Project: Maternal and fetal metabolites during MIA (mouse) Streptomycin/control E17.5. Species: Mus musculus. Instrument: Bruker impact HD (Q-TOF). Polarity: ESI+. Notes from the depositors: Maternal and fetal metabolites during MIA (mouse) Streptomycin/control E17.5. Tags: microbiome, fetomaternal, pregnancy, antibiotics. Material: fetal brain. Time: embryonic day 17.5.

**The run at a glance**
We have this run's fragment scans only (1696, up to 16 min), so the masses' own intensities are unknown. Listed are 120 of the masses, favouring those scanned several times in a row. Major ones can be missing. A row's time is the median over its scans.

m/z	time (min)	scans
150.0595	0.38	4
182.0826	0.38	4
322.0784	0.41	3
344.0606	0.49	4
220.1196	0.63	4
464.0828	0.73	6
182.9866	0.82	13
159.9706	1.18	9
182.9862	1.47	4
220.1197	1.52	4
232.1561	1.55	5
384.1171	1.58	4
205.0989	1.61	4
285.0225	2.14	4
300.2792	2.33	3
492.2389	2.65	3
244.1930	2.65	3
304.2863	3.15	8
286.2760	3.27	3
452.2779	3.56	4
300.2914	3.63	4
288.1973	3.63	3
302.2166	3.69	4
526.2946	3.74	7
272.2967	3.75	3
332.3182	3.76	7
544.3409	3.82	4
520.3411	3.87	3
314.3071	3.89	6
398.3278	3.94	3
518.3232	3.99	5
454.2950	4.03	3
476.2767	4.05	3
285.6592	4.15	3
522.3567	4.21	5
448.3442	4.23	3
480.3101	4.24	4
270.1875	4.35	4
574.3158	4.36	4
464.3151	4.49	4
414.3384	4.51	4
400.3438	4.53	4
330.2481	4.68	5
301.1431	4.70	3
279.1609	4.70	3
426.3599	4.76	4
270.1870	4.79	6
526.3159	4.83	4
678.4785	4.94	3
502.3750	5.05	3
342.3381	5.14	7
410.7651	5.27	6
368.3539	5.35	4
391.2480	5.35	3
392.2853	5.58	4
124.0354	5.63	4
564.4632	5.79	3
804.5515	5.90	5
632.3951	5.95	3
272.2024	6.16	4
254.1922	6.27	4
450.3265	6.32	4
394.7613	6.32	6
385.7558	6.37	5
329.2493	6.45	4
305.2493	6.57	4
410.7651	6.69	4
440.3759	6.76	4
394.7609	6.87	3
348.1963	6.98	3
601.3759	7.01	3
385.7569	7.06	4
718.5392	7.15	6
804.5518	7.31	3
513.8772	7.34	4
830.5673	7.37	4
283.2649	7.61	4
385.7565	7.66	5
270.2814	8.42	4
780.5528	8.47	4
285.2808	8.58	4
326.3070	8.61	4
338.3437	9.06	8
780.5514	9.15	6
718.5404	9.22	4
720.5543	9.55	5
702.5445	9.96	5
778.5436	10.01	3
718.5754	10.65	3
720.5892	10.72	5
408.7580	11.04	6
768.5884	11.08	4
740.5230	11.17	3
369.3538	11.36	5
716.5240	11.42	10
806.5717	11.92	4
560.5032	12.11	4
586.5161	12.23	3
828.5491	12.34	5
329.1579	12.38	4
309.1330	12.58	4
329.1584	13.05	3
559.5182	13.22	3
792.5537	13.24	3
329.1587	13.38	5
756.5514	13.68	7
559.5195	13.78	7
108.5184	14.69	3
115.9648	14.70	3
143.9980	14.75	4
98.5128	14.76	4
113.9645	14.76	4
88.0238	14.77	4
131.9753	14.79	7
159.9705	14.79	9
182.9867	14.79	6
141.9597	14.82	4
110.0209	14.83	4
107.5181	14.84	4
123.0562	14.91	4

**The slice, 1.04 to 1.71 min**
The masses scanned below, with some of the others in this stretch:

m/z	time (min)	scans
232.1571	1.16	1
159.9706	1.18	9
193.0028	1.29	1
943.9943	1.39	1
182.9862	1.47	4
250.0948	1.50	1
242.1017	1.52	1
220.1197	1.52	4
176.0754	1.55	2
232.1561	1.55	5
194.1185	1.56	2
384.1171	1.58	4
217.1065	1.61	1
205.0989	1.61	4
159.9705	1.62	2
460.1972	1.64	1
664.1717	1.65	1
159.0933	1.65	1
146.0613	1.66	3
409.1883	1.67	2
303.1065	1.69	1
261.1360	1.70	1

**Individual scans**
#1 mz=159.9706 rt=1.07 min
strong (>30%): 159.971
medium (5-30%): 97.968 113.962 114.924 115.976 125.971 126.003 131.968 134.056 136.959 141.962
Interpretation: Tentative composition C4H2NO4S+. This scan alone may not settle the call.

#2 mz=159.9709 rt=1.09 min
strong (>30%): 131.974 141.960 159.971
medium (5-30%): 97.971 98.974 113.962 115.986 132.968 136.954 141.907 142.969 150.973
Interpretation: Reads as inorganic or metal-containing ion.

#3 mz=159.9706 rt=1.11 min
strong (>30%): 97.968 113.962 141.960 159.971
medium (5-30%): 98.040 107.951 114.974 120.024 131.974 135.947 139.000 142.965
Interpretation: Reads as inorganic or metal-containing ion.

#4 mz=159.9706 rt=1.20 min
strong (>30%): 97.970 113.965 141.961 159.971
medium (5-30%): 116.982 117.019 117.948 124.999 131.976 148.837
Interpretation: Reads as inorganic or metal-containing ion.

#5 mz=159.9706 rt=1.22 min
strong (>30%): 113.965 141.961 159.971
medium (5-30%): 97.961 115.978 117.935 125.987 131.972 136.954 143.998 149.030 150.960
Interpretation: Tentative composition C4H2NO4S+.

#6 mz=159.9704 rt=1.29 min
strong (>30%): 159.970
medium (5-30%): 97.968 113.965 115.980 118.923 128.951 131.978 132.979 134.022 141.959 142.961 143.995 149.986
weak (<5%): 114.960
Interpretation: Tentative composition C4H2NO4S+. This scan alone may not settle the call.

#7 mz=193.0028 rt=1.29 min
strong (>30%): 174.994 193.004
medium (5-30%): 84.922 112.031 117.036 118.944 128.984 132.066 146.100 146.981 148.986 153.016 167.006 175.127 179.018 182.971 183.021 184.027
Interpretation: Neutral losses: H2O to 174.994. No formula scored well. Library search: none.

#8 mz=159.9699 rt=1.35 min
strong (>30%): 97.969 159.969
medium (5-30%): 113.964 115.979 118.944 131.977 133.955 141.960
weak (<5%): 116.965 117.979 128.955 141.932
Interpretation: Reads as inorganic or metal-containing ion.

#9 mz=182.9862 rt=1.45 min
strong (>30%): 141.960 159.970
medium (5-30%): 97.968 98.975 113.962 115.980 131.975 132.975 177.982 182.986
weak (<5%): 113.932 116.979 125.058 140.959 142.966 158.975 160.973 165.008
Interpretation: Reads as inorganic or metal-containing ion.

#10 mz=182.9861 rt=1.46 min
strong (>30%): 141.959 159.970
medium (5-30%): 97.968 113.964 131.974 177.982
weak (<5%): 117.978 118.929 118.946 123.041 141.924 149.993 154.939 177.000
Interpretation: Reads as inorganic or metal-containing ion.

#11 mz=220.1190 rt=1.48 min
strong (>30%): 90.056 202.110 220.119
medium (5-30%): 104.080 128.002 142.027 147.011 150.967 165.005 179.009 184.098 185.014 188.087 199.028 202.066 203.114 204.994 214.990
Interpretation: [M+H]+ of C9H17NO5; a weak lead is pantothenic acid, CC(C)(CO)C(O)C(=O)NCCC(=O)O or something close to it.
Peak assignments: 220.119: precursor; 202.110: C9H16NO4+ loss of H2O; 184.098: C9H14NO3+ loss of 2 H2O; 90.056: C3H8NO2+
Candidates for C9H17NO5 [M+H]+, with the chance of each: pantothenic acid, CC(C)(CO)C(O)C(=O)NCCC(=O)O: 0.33; Hyacinthacine c4, CC1C(O)C(O)C2C(O)C(O)C(CO)N12: 0.03; something else: 0.64

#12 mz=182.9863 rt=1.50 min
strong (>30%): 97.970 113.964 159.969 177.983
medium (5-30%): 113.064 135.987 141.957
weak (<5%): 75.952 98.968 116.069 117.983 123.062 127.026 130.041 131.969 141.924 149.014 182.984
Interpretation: Reads as inorganic or metal-containing ion.

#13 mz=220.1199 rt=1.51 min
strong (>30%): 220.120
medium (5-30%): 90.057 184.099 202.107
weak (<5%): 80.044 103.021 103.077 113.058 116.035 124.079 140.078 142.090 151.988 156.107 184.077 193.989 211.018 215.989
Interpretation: [M+H]+ of C9H17NO5, probably pantothenic acid, CC(C)(CO)C(O)C(=O)NCCC(=O)O. Likely class: Organooxygen compounds. This scan alone may not settle the call.
Peak assignments: 220.120: precursor; 202.107: C9H16NO4+ loss of H2O; 184.099: C9H14NO3+ loss of 2 H2O; 116.035: C4H6NO3+ from *C(=O)NCCC(=O)O; 103.077: C5H11O2+ from *C(O)C(C)(C)CO; 90.057: C3H8NO2+
Candidates for C9H17NO5 [M+H]+, with the chance of each: pantothenic acid, CC(C)(CO)C(O)C(=O)NCCC(=O)O: 0.87; something else: 0.13

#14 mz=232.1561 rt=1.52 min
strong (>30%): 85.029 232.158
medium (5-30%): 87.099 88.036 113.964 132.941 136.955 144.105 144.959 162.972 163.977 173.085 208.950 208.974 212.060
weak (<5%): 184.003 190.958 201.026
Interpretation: Composition C11H22NO4+; not identified further. This scan alone may not settle the call.

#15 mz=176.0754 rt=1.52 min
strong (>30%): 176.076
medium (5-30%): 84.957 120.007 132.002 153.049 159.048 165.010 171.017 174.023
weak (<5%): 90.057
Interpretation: Tentative composition C7H14NO2S+. This scan alone may not settle the call.

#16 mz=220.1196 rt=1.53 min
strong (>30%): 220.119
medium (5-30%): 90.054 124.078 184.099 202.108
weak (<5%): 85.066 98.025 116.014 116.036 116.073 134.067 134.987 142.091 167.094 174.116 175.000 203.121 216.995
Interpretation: [M+H]+ of C9H17NO5, probably pantothenic acid, CC(C)(CO)C(O)C(=O)NCCC(=O)O. Likely class: Organooxygen compounds.
Peak assignments: 220.119: precursor; 202.108: C9H16NO4+ loss of H2O; 184.099: C9H14NO3+ loss of 2 H2O; 174.116: C8H16NO3+ loss of CH2O2; 167.094: C6H15O5+ loss of C3H3N; 116.073: C5H10NO2+; 116.036: C4H6NO3+ from *C(=O)NCCC(=O)O; 98.025: C4H4NO2+; 90.054: C3H8NO2+; 85.066: C5H9O+
Candidates for C9H17NO5 [M+H]+, with the chance of each: pantothenic acid, CC(C)(CO)C(O)C(=O)NCCC(=O)O: 0.89; something else: 0.11

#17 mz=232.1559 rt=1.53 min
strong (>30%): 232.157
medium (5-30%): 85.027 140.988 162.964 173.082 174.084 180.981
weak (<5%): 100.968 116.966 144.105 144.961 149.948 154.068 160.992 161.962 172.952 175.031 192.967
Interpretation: Composition C11H22NO4+; not identified further. This scan alone may not settle the call.

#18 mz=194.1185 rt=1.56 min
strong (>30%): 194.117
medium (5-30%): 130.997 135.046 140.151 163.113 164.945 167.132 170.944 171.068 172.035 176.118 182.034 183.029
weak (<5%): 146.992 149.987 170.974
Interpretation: Tentative composition C11H16NO2+.

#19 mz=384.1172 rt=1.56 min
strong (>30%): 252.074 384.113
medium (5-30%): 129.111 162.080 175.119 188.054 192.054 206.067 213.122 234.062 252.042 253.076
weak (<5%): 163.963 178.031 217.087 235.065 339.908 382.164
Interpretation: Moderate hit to S-N6-succinyladenosine, O=C(O)CC(Nc1ncnc2c1ncn2C1OC(CO)C(O)C1O)C(=O)O; C14H17N5O8 as [M+H]+. The formula is firmer than the structure. Class: Purine nucleosides.
Peak assignments: 384.113: precursor; 252.074: C9H10N5O4+

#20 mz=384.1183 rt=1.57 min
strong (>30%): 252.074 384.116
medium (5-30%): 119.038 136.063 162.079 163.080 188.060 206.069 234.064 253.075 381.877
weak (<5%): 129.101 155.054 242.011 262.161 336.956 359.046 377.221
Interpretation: Level 3: C14H17N5O8 | [M+H]+ | S-N6-succinyladenosine or isomer | O=C(O)CC(Nc1ncnc2c1ncn2C1OC(CO)C(O)C1O)C(=O)O. Class: Nucleosides, nucleotides, and analogues / Purine nucleosides.
Peak assignments: 384.116: precursor; 252.074: C9H10N5O4+; 162.079: C7H8N5+

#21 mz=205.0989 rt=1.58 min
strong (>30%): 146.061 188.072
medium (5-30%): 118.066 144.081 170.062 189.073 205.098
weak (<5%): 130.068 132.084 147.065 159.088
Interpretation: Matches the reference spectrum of Tryptophan. Formula C11H12N2O2, ion [M+H]+, structure NC(Cc1c[nH]c2ccccc12)C(=O)O. The spectrum does not separate it from O=C(O)CNCc1c[nH]c2ccccc12. Class: Indoles and derivatives.
Peak assignments: 205.098: precursor; 188.072: C11H10NO2+ loss of NH3; 170.062: C11H8NO+ loss of H2O + NH3; 146.061: C9H8NO+ loss of C2H5NO; 144.081: C10H10N+ loss of CH3NO2; 130.068: C9H8N+ loss of C2H5NO2; 118.066: C8H8N+ loss of C3H5NO2

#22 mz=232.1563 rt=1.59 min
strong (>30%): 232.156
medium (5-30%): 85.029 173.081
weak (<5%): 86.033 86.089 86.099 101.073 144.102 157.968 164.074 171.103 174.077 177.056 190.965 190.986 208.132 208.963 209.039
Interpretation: Composition C11H22NO4+; not identified further. Likely class: Fatty Acyls.
Peak assignments: 232.156: precursor; 174.077: C7H12NO4+ loss of C4H10; 173.081: C8H13O4+ loss of C3H9N; 171.103: C9H15O3+ loss of C2H7NO; 144.102: C7H14NO2+ loss of C4H8O2; 85.029: C4H5O2+

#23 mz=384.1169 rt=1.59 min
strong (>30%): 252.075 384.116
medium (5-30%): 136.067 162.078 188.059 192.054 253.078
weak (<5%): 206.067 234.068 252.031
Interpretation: Neutral formula C14H17N5O8 ([M+H]+); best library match S-N6-succinyladenosine, SMILES C(CC(=O)O)(Nc1ncnc2c1ncn2C1OC(CO)C(O)C1O)C(=O)O. Compound class: Nucleosides, nucleotides, and analogues > Purine nucleosides.
Peak assignments: 384.116: precursor; 252.075: C9H10N5O4+ from *n1cnc2c(NC(CC(=O)O)C(=O)O)ncnc21; 188.059: C8H6N5O+

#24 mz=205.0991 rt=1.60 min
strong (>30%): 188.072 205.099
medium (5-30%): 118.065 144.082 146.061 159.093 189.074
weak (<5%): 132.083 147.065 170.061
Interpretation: [M+H]+, C11H12N2O2, NC(Cc1c[nH]c2ccccc12)C(=O)O, Tryptophan [level 2] Alternative with the same formula: O=C(O)CNCc1c[nH]c2ccccc12. (Organoheterocyclic compounds / Indoles and derivatives).
Peak assignments: 205.099: precursor; 188.072: C11H10NO2+ loss of NH3; 170.061: C11H8NO+ loss of H2O + NH3; 159.093: C10H11N2+ loss of CH2O2; 146.061: C9H8NO+ loss of C2H5NO; 144.082: C10H10N+ loss of CH3NO2; 132.083: C9H10N+ loss of C2H3NO2; 118.065: C8H8N+ loss of C3H5NO2

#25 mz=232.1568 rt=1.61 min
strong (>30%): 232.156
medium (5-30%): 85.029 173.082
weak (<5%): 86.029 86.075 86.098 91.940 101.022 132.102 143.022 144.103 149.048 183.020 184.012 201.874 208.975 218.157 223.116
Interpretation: Composition C11H22NO4+; not identified further.
Peak assignments: 232.156: precursor; 173.082: C8H13O4+ loss of C3H9N; 144.103: C7H14NO2+ loss of C4H8O2; 132.102: C6H14NO2+; 86.098: C5H12N+; 85.029: C4H5O2+

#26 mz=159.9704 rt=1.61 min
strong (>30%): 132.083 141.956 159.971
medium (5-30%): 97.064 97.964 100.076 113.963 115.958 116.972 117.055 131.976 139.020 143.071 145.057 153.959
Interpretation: Reads as inorganic or metal-containing ion. This scan alone may not settle the call.

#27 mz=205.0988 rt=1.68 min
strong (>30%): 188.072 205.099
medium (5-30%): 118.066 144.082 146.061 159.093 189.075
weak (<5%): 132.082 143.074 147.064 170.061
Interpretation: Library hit: Tryptophan; C11H12N2O2; [M+H]+; NC(Cc1c[nH]c2ccccc12)C(=O)O. Could also be O=C(O)CNCc1c[nH]c2ccccc12. Belongs to Organoheterocyclic compounds / Indoles and derivatives.
Peak assignments: 205.099: precursor; 188.072: C11H10NO2+ loss of NH3; 170.061: C11H8NO+ loss of H2O + NH3; 159.093: C10H11N2+ loss of CH2O2; 146.061: C9H8NO+ loss of C2H5NO; 144.082: C10H10N+ loss of CH3NO2; 132.082: C9H10N+ loss of C2H3NO2; 118.066: C8H8N+ loss of C3H5NO2

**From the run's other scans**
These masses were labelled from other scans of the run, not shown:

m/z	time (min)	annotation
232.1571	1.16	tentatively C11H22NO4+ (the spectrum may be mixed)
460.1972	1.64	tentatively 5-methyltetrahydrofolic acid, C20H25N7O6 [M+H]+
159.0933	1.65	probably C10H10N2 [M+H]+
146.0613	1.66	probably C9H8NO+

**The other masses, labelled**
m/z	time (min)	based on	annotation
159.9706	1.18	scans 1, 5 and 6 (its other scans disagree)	tentatively C4H2NO4S+
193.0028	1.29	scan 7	not assigned
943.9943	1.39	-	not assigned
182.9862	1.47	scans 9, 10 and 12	probably an inorganic or metal-containing ion
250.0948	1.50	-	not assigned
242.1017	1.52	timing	probably [M+Na]+ of the molecule that gives 220.1197 (likely pantothenic acid)
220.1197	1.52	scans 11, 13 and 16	likely pantothenic acid, C9H17NO5 [M+H]+
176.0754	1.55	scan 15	tentatively C7H14NO2S+
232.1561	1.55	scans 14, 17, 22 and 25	probably C11H22NO4+
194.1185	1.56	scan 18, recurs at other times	tentatively C11H16NO2+ (perhaps background, or a peak's tail)
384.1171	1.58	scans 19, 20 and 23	putatively S-N6-succinyladenosine, C14H17N5O8 [M+H]+
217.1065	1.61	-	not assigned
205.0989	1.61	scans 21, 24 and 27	putatively Tryptophan or an isomer, C11H12N2O2 [M+H]+
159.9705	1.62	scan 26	probably an inorganic or metal-containing ion
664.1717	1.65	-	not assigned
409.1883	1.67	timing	probably [2M+H]+ of the molecule that gives 205.0989 (putatively Tryptophan or an isomer)
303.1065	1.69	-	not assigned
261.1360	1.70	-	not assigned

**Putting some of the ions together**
- At 1.52 min, 2 masses probably come from one molecule, likely pantothenic acid (C9H17NO5): 220.1197 [M+H]+ and 242.1017 [M+Na]+.
- At 1.61 min, 2 masses probably come from one molecule, putatively Tryptophan or an isomer (C11H12N2O2): 205.0989 [M+H]+ and 409.1883 [2M+H]+.